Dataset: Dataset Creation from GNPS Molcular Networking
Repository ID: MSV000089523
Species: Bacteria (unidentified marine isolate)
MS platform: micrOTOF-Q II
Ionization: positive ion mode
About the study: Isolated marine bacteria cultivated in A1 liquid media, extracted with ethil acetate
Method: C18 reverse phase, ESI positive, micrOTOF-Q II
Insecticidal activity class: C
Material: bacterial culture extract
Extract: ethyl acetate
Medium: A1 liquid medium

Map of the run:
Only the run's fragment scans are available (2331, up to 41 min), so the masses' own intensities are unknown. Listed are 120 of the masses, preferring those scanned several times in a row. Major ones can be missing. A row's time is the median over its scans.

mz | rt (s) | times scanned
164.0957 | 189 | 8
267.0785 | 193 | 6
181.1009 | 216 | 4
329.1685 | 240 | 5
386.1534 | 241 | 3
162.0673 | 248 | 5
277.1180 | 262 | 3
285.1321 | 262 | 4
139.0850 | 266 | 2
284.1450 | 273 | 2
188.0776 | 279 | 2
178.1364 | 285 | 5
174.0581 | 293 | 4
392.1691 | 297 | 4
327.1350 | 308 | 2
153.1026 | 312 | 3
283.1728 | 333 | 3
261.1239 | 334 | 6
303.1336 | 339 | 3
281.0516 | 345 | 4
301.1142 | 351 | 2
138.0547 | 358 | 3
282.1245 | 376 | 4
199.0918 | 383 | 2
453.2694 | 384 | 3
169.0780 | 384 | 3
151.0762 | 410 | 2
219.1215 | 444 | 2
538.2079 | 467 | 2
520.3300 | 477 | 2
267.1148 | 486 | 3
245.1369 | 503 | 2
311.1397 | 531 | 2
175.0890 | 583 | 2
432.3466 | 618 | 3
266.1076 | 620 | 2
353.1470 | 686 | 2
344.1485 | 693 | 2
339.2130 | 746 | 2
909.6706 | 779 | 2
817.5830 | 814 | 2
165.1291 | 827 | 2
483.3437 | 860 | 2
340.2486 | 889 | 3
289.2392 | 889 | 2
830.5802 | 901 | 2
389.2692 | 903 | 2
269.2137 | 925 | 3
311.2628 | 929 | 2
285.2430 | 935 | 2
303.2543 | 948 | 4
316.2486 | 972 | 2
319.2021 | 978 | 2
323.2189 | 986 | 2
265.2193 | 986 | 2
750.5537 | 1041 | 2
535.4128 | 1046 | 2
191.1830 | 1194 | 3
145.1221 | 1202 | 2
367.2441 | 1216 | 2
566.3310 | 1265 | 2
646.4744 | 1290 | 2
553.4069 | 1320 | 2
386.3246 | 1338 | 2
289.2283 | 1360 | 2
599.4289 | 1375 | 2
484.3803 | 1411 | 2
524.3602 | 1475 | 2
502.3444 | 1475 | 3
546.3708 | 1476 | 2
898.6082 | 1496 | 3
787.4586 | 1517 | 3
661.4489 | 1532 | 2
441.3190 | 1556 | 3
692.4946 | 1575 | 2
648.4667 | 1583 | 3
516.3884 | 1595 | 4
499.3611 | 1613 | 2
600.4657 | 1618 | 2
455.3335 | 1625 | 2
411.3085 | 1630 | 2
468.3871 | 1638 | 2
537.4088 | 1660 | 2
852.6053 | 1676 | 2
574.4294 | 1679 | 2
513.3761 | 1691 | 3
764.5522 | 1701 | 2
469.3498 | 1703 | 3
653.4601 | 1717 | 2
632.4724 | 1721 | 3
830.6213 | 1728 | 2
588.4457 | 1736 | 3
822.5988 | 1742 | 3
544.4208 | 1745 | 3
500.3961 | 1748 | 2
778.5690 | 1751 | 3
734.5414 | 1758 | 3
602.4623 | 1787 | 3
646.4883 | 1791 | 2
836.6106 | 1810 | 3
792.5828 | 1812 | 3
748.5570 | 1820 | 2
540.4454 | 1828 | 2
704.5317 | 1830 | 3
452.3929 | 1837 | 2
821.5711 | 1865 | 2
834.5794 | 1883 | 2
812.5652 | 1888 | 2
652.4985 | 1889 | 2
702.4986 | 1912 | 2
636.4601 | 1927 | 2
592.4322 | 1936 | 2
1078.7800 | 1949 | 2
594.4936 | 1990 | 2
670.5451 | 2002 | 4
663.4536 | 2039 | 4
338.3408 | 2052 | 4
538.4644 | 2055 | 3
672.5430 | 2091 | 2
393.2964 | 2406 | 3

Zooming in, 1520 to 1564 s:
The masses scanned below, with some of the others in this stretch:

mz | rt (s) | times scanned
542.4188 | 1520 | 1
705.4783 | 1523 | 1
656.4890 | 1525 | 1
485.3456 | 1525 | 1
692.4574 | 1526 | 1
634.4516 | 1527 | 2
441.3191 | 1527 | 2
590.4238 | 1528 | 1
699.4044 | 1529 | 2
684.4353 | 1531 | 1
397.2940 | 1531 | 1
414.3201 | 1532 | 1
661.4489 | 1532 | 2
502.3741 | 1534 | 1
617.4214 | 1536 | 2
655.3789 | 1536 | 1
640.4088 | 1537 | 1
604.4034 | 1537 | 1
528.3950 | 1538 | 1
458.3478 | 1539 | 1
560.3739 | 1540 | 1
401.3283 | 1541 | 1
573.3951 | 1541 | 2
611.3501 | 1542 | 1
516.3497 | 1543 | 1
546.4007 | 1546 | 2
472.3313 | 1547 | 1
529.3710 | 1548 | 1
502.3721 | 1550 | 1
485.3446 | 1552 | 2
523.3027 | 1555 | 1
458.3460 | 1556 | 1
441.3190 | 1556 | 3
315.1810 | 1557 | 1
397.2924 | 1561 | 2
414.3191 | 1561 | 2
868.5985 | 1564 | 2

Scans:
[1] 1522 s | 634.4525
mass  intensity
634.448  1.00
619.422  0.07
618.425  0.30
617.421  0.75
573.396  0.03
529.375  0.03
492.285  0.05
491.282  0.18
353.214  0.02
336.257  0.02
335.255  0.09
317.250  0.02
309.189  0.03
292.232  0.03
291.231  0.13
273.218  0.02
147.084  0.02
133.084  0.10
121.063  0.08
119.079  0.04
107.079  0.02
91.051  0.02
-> Composition C33H64NO10+; not identified further.
Peak assignments: 121.063 C8H9O+; 133.084 C6H13O3+; 291.231 C19H31O2+; 335.255 C21H35O3+; 491.282 C24H43O10+; 573.396 C31H57O9+ (loss of C2H7NO); 617.421 C33H61O10+ (loss of NH3); 634.448 C33H64NO10+ (precursor)

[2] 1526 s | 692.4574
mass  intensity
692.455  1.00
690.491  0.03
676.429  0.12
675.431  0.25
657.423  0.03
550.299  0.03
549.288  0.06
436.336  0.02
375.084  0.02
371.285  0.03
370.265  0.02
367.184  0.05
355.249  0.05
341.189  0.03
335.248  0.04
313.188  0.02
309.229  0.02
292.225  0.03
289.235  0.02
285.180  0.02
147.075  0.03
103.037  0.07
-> Precursor loses NH3 to 675.431. Fragments with one fitting formula: 103.037 C4H7O3+.

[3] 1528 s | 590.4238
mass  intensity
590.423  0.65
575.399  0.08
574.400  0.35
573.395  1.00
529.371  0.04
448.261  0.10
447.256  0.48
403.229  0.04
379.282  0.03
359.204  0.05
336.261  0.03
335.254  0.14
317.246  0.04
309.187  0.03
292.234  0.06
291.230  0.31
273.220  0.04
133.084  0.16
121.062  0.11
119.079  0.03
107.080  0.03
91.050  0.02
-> Best ion formula, uncertain: C31H60NO9+.
Peak assignments: 291.230 C19H31O2+; 359.204 C18H31O7+; 447.256 C22H39O9+; 573.395 C31H57O9+ (loss of NH3); 590.423 C31H60NO9+ (precursor)
Possible structures for C31H56O9 [M+NH4]+ (probability): CCCCCCCCCc1ccc(OCCOCCOCCOCCOCCOCCOCCOCCO)cc1 (0.13); CCCCCCC(C)(C)c1ccc(OCCOCCOCCOCCOCCOCCOCCOCCO)cc1 (0.07); something else (0.80)

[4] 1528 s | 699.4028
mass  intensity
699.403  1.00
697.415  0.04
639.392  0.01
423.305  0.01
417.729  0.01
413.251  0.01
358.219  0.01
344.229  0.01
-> Best ion formula, uncertain: C38H60NaO10+.

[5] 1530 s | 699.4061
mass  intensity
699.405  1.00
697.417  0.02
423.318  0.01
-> Best ion formula, uncertain: C38H60NaO10+. This scan alone may not settle the call.

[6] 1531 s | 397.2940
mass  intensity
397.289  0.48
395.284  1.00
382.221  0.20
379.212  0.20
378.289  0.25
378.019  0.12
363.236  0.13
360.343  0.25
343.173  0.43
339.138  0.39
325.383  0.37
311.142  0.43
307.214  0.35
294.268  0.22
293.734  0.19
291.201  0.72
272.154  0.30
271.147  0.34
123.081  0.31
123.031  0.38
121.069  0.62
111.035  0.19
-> Composition C23H41O5+; not identified further. This ion alone may not settle the call. Much of the strong signal is not assigned to this ion.

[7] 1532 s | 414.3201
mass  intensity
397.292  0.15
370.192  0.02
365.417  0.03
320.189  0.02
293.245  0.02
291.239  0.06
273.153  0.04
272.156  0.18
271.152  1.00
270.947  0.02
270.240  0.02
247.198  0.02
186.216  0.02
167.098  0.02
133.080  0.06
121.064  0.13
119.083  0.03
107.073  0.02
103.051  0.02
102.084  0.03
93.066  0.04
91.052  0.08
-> Tentatively CCCCCCC(C)(C)c1ccc(OCCOCCOCCOCCO)cc1 or a related isomer (C23H40O5, [M+NH4]+).
Peak assignments: 91.052 C7H7+; 121.064 C8H9O+; 271.152 C14H23O5+; 397.292 C23H41O5+ (loss of NH3)
Possible structures for C23H40O5 [M+NH4]+ (probability): CCCCCCC(C)(C)c1ccc(OCCOCCOCCOCCO)cc1 (0.41); something else (0.59)

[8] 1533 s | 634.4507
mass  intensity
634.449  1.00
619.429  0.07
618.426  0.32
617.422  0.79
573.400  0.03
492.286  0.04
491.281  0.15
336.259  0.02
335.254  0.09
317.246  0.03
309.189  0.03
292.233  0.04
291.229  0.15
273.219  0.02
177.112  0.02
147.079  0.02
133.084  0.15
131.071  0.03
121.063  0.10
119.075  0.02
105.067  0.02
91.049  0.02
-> Tentatively Nonoxynol-9, CCCCCCCCCc1ccc(OCCOCCOCCOCCOCCOCCOCCOCCOCCO)cc1 (C33H60O10, [M+NH4]+).
Peak assignments: 121.063 C8H9O+; 133.084 C6H13O3+; 291.229 C19H31O2+; 335.254 C21H35O3+; 491.281 C24H43O10+; 617.422 C33H61O10+ (loss of NH3); 634.449 C33H64NO10+ (precursor)
Possible structures for C33H60O10 [M+NH4]+ (probability): Nonoxynol-9, CCCCCCCCCc1ccc(OCCOCCOCCOCCOCCOCCOCCOCCOCCO)cc1 (0.53); CCC(C)CCC(CC)c1ccc(OCCOCCOCCOCCOCCOCCOCCOCCOCCO)cc1 (0.08); CCC(C)CC(C)(CC)c1ccc(OCCOCCOCCOCCOCCOCCOCCOCCOCCO)cc1 (0.07); CCCCCCC(C)(C)c1ccc(OCCOCCOCCOCCOCCOCCOCCOCCOCCO)cc1 (0.03); something else (0.29)

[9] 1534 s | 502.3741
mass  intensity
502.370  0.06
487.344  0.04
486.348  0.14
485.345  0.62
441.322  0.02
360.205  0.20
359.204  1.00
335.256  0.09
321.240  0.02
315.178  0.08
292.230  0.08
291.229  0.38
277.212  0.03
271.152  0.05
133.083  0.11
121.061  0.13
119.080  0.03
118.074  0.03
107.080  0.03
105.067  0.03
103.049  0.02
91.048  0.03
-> Ion C27H52NO7+, likely [M+NH4]+ of C27H48O7; structure open.
Peak assignments: 271.152 C14H23O5+; 315.178 C16H27O6+; 359.204 C18H31O7+; 485.345 C27H49O7+ (loss of NH3); 502.370 C27H52NO7+ (precursor)
Possible structures for C27H48O7 [M+NH4]+ (probability): CCCCCCC(C)(C)c1ccc(OCCOCCOCCOCCOCCOCCO)cc1 (0.16); CCCCCCCCCc1ccc(OCCOCCOCCOCCOCCOCCO)cc1 (0.04); something else (0.80)

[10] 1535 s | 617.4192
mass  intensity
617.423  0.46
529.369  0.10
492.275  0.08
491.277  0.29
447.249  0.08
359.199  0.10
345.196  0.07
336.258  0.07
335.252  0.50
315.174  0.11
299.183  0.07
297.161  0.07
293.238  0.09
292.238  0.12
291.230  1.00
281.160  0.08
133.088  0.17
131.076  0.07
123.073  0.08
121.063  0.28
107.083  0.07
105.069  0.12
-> Ion C33H61O10+, likely [M+H]+ of C33H60O10; structure open. This scan alone may not settle the call.
Peak assignments: 105.069 C8H9+; 121.063 C8H9O+; 281.160 C12H25O7+; 291.230 C19H31O2+; 297.161 C23H21+; 299.183 C16H27O5+; 315.174 C23H23O+; 529.369 C29H53O8+ (loss of C4H8O2); 617.423 C33H61O10+ (precursor)
Possible structures for C33H60O10 [M+H]+ (probability): Nonoxynol-9, CCCCCCCCCc1ccc(OCCOCCOCCOCCOCCOCCOCCOCCOCCO)cc1 (0.21); CCC(C)CC(C)(CC)c1ccc(OCCOCCOCCOCCOCCOCCOCCOCCOCCO)cc1 (0.05); CCCCCCCCCc1ccccc1OCCOCCOCCOCCOCCOCCOCCOCCOCCO (0.05); CCC(C)CCC(CC)c1ccc(OCCOCCOCCOCCOCCOCCOCCOCCOCCO)cc1 (0.03); CCCCCCC(C)(C)c1ccc(OCCOCCOCCOCCOCCOCCOCCOCCOCCO)cc1 (0.03); something else (0.63)

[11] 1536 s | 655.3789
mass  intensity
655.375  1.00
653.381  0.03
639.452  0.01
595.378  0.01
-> Comes out with scan 10, and together they fit one molecule, C33H60O10, as [M+H]+ there and [M+K]+ here. The ion is then C33H60KO10+.

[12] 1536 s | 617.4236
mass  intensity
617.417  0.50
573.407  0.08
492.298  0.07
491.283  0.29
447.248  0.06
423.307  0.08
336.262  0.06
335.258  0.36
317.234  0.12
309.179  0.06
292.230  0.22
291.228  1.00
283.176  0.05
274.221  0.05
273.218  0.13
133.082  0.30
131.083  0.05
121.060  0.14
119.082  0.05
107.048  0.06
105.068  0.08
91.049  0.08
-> Ion C33H61O10+, likely [M+H]+ of C33H60O10; structure open.
Peak assignments: 105.068 C8H9+; 107.048 C7H7O+; 131.083 C10H11+; 273.218 C19H29O+; 283.176 C12H27O7+; 291.228 C19H31O2+; 317.234 C17H33O5+; 335.258 C21H35O3+; 423.307 C25H43O5+; 491.283 C24H43O10+; 617.417 C33H61O10+ (precursor)
Possible structures for C33H60O10 [M+H]+ (probability): Nonoxynol-9, CCCCCCCCCc1ccc(OCCOCCOCCOCCOCCOCCOCCOCCOCCO)cc1 (0.22); CCC(C)CC(C)(CC)c1ccc(OCCOCCOCCOCCOCCOCCOCCOCCOCCO)cc1 (0.05); CCCCCCCCCc1ccccc1OCCOCCOCCOCCOCCOCCOCCOCCOCCO (0.05); CCC(C)CCC(CC)c1ccc(OCCOCCOCCOCCOCCOCCOCCOCCOCCO)cc1 (0.03); CCCCCCC(C)(C)c1ccc(OCCOCCOCCOCCOCCOCCOCCOCCOCCO)cc1 (0.03); something else (0.62)

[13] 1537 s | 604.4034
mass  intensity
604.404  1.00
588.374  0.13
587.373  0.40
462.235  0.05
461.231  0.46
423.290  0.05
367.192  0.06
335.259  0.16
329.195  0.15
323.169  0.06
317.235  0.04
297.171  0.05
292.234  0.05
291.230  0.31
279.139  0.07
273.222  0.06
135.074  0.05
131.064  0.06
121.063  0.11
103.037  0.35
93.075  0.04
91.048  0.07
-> Precursor loses NH3 to 587.373. Fragments with one fitting formula: 103.037 C4H7O3+.

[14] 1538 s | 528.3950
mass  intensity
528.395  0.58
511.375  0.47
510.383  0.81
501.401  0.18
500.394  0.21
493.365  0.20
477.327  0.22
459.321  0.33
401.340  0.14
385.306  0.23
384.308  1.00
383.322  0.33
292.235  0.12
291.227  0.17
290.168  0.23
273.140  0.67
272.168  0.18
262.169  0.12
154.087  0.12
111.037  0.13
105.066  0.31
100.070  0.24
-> Best ion formula, uncertain: C28H54N3O6+. This scan alone may not settle the call.
Peak assignments: 105.066 C3H9N2O2+; 154.087 C8H12NO2+; 290.168 C12H24N3O5+; 292.235 C17H30N3O+; 383.322 C22H43N2O3+; 384.308 C22H42NO4+; 401.340 C27H45O2+; 493.365 C28H49N2O5+ (loss of H2O + NH3); 510.383 C28H52N3O5+ (loss of H2O); 511.375 C28H51N2O6+ (loss of NH3); 528.395 C28H54N3O6+ (precursor)

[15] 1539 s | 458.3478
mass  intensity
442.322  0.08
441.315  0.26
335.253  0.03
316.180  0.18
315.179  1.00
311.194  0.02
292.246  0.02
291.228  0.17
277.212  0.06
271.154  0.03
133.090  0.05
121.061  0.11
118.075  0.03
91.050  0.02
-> Ion C25H48NO6+, likely [M+NH4]+ of C25H44O6; structure open.
Peak assignments: 315.179 C16H27O6+; 441.315 C25H45O6+ (loss of NH3)
Possible structures for C25H44O6 [M+NH4]+ (probability): CCCCCCC(C)(C)c1ccc(OCCOCCOCCOCCOCCO)cc1 (0.26); CCCCCCCCCc1ccc(OCCOCCOCCOCCOCCO)cc1 (0.11); CCCCCC(C)(CC)c1ccc(OCCOCCOCCOCCOCCO)cc1 (0.04); something else (0.59)

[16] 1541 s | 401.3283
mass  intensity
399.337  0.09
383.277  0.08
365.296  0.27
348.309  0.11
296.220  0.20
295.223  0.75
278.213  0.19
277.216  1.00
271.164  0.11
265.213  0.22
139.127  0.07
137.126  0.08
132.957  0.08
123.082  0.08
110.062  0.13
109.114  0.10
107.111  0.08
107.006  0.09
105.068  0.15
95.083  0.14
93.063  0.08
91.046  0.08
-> Fragments with one fitting formula: 123.082 C8H11O+.

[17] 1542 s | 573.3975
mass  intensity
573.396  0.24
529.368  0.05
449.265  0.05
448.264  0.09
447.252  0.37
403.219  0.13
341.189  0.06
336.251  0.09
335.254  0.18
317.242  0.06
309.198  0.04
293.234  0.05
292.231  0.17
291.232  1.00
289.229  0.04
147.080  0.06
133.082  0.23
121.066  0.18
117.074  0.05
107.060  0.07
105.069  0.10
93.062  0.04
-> Best ion formula, uncertain: C31H57O9+.
Peak assignments: 105.069 C8H9+; 121.066 C8H9O+; 147.080 C10H11O+; 291.232 C19H31O2+; 335.254 C21H35O3+; 447.252 C22H39O9+; 529.368 C29H53O8+ (loss of C2H4O); 573.396 C31H57O9+ (precursor)
Possible structures for C31H56O9 [M+H]+ (probability): CCCCCCCCCc1ccc(OCCOCCOCCOCCOCCOCCOCCOCCO)cc1 (0.19); CCCCCCC(C)(C)c1ccc(OCCOCCOCCOCCOCCOCCOCCOCCO)cc1 (0.15); CCCCCC(C)(CC)c1ccc(OCCOCCOCCOCCOCCOCCOCCOCCO)cc1 (0.06); CCCCC(CCCC)c1ccc(OCCOCCOCCOCCOCCOCCOCCOCCO)cc1 (0.05); something else (0.55)

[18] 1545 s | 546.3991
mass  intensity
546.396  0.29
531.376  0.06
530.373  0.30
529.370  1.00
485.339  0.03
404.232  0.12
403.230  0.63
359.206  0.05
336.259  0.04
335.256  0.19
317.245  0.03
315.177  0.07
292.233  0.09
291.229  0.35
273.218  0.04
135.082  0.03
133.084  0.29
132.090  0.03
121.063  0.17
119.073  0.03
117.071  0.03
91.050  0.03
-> Ion C29H56NO8+, likely [M+NH4]+ of C29H52O8; structure open. Class: Benzene and substituted derivatives.
Peak assignments: 121.063 C8H9O+; 291.229 C19H31O2+; 315.177 C16H27O6+; 359.206 C18H31O7+; 403.230 C20H35O8+; 529.370 C29H53O8+ (loss of NH3); 546.396 C29H56NO8+ (precursor)
Possible structures for C29H52O8 [M+NH4]+ (probability): CCCCCCC(C)(C)c1ccc(OCCOCCOCCOCCOCCOCCOCCO)cc1 (0.08); CCCCCCCCCc1ccc(OCCOCCOCCOCCOCCOCCOCCO)cc1 (0.05); something else (0.87)

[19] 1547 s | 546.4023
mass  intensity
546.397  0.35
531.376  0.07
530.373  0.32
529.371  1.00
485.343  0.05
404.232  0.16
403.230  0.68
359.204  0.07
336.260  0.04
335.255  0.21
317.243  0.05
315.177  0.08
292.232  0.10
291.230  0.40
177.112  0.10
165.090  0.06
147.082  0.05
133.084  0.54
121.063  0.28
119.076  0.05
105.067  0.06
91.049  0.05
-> Ion C29H56NO8+, likely [M+NH4]+ of C29H52O8; structure open. Class: Benzene and substituted derivatives.
Peak assignments: 121.063 C8H9O+; 165.090 C10H13O2+; 291.230 C19H31O2+; 315.177 C16H27O6+; 359.204 C18H31O7+; 403.230 C20H35O8+; 485.343 C27H49O7+ (loss of C2H7NO); 529.371 C29H53O8+ (loss of NH3); 546.397 C29H56NO8+ (precursor)
Possible structures for C29H52O8 [M+NH4]+ (probability): CCCCCCC(C)(C)c1ccc(OCCOCCOCCOCCOCCOCCOCCO)cc1 (0.31); CCCCCCCCCc1ccc(OCCOCCOCCOCCOCCOCCOCCO)cc1 (0.15); CCC(C)CCC(CC)c1ccc(OCCOCCOCCOCCOCCOCCOCCO)cc1 (0.05); CC(C)CCCCCCc1ccc(OCCOCCOCCOCCOCCOCCOCCO)cc1 (0.04); something else (0.45)

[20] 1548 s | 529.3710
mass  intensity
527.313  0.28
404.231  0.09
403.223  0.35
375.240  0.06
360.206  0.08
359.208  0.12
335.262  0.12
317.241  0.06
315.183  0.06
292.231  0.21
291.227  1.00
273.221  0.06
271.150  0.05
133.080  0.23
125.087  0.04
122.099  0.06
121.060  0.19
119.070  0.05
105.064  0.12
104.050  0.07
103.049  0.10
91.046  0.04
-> Comes out with scan 18, and the two masses fit one molecule, C29H52O8, as [M+NH4]+ there and [M+H]+ here. That would make the ion C29H53O8+.

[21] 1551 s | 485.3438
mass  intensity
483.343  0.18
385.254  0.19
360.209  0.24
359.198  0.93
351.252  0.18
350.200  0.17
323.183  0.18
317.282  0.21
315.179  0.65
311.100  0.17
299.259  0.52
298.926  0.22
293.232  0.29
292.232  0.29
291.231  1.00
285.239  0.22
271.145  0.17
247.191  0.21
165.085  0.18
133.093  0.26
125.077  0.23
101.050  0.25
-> Best ion formula, uncertain: C27H49O7+. This ion alone may not settle the call. Much of the strong signal is not assigned to this ion.

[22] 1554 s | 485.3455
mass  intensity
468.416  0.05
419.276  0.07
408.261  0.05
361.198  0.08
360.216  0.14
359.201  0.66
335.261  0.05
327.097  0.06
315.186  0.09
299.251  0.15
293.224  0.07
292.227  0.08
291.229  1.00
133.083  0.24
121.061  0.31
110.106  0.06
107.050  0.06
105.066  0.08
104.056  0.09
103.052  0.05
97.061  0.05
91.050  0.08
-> Best ion formula, uncertain: C27H49O7+. This ion alone may not settle the call.
Peak assignments: 103.052 C8H7+; 107.050 C7H7O+; 291.229 C19H31O2+; 359.201 C18H31O7+; 419.276 C25H39O5+

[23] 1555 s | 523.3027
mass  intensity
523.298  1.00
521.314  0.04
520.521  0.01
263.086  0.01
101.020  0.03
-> Best ion formula, uncertain: C27H48KO7+. This ion alone may not settle the call.

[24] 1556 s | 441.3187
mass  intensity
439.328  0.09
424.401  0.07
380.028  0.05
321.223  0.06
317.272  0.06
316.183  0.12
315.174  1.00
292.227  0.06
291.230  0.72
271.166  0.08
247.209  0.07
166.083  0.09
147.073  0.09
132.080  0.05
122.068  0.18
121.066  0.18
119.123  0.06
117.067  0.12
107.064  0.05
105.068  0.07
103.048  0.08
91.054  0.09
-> Best ion formula, uncertain: C25H45O6+. This ion alone may not settle the call.

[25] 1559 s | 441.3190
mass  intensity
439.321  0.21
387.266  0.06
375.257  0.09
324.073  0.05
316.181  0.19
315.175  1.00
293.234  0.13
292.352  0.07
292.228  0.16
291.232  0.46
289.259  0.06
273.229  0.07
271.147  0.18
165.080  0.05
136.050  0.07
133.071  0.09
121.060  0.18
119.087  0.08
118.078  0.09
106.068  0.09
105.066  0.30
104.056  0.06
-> Best ion formula, uncertain: C25H45O6+. This ion alone may not settle the call. Much of the strong signal is not assigned to this ion.

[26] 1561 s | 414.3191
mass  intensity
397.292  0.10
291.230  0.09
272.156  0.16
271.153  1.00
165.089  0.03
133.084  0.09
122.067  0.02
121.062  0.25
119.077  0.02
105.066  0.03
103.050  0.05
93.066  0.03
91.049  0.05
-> Tentatively CCCCCCC(C)(C)c1ccc(OCCOCCOCCOCCO)cc1 or a related isomer (C23H40O5, [M+NH4]+).
Peak assignments: 271.153 C14H23O5+; 397.292 C23H41O5+ (loss of NH3)
Possible structures for C23H40O5 [M+NH4]+ (probability): CCCCCCC(C)(C)c1ccc(OCCOCCOCCOCCO)cc1 (0.41); something else (0.59)

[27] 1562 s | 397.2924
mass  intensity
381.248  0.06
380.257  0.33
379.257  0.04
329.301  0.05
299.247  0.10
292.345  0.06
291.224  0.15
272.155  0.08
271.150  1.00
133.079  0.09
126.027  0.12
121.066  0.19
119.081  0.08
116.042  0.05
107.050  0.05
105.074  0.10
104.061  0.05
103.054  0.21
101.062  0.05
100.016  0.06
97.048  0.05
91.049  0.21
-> Appears at about the same time as scan 26, and together they fit one molecule, C23H40O5, as [M+NH4]+ there and [M+H]+ here. The ion is then C23H41O5+.
Peak assignments: 103.054 C8H7+; 107.050 C7H7O+; 121.066 C8H9O+; 271.150 C14H23O5+

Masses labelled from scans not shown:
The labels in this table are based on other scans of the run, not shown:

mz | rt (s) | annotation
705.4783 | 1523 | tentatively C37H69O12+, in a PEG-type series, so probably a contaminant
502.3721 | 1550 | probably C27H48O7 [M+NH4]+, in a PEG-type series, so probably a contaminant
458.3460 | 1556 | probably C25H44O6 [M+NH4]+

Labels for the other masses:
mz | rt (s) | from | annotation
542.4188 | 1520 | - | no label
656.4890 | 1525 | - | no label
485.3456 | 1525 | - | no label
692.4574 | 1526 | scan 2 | no label
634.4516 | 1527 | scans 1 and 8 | tentatively Nonoxynol-9, C33H60O10 [M+NH4]+, usually a lab contaminant
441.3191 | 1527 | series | likely a PEG-type polymer or detergent, one of a series with steps of C2H4O
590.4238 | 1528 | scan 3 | tentatively C31H60NO9+, in a PEG-type series, so probably a contaminant
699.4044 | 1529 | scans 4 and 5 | tentatively C38H60NaO10+
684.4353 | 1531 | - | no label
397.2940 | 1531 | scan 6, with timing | probably [M+H]+ of the molecule that gives 414.3201 (tentatively CCCCCCC(C)(C)c1ccc(OCCOCCOCCOCCO)cc1 or an isomer), usually a lab contaminant
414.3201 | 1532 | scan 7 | tentatively CCCCCCC(C)(C)c1ccc(OCCOCCOCCOCCO)cc1 or an isomer, C23H40O5 [M+NH4]+, usually a lab contaminant
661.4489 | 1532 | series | likely a PEG-type polymer or detergent, one of a series with steps of C2H4O
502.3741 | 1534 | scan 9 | probably C27H48O7 [M+NH4]+, in a PEG-type series, so probably a contaminant
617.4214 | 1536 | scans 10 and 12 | probably C33H60O10 [M+H]+, in a PEG-type series, so probably a contaminant
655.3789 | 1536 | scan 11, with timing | probably [M+K]+ of the molecule that gives 617.4214 (C33H60O10), in a PEG-type series, so probably a contaminant
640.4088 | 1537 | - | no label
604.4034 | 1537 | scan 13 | no label
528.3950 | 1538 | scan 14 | tentatively C28H54N3O6+
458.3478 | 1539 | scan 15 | probably C25H44O6 [M+NH4]+, in a PEG-type series, so probably a contaminant
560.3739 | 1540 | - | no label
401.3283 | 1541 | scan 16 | no label
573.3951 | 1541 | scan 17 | tentatively C31H57O9+, in a PEG-type series, so probably a contaminant
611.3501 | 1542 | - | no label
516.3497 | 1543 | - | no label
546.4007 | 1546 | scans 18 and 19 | probably C29H52O8 [M+NH4]+, in a PEG-type series, so probably a contaminant
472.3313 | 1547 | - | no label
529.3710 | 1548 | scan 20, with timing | probably [M+H]+ of the molecule that gives 546.4007 (C29H52O8), in a PEG-type series, so probably a contaminant
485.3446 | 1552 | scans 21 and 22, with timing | probably [M+H]+ of the molecule that gives 502.3721 (C27H48O7), in a PEG-type series, so probably a contaminant
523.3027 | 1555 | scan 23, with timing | probably [M+K]+ of the molecule that gives 502.3721 (C27H48O7), in a PEG-type series, so probably a contaminant
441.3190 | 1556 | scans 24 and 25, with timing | probably [M+H]+ of the molecule that gives 458.3460 (C25H44O6)
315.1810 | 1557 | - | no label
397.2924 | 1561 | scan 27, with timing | probably [M+H]+ of the molecule that gives 414.3191 (tentatively CCCCCCC(C)(C)c1ccc(OCCOCCOCCOCCO)cc1 or an isomer), usually a lab contaminant
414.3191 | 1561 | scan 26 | tentatively CCCCCCC(C)(C)c1ccc(OCCOCCOCCOCCO)cc1 or an isomer, C23H40O5 [M+NH4]+, usually a lab contaminant
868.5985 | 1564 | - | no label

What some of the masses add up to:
- At 1532 s, 2 masses probably come from one molecule, tentatively CCCCCCC(C)(C)c1ccc(OCCOCCOCCOCCO)cc1 or an isomer (C23H40O5), usually a lab contaminant: 414.3201 [M+NH4]+ and 397.2940 [M+H]+.
- At 1536 s, 2 masses probably come from one molecule, C33H60O10, in a PEG-type series, so probably a contaminant: 617.4214 [M+H]+ and 655.3789 [M+K]+.
- At 1546 s, 2 masses probably come from one molecule, C29H52O8, in a PEG-type series, so probably a contaminant: 546.4007 [M+NH4]+ and 529.3710 [M+H]+.
- At 1550 s, 3 masses probably come from one molecule, C27H48O7, in a PEG-type series, so probably a contaminant: 502.3721 [M+NH4]+, 485.3446 [M+H]+ and 523.3027 [M+K]+.
- At 1556 s, 2 masses probably come from one molecule, C25H44O6: 458.3460 [M+NH4]+ and 441.3190 [M+H]+.
- At 1561 s, 2 masses probably come from one molecule, tentatively CCCCCCC(C)(C)c1ccc(OCCOCCOCCOCCO)cc1 or an isomer (C23H40O5), usually a lab contaminant: 414.3191 [M+NH4]+ and 397.2924 [M+H]+.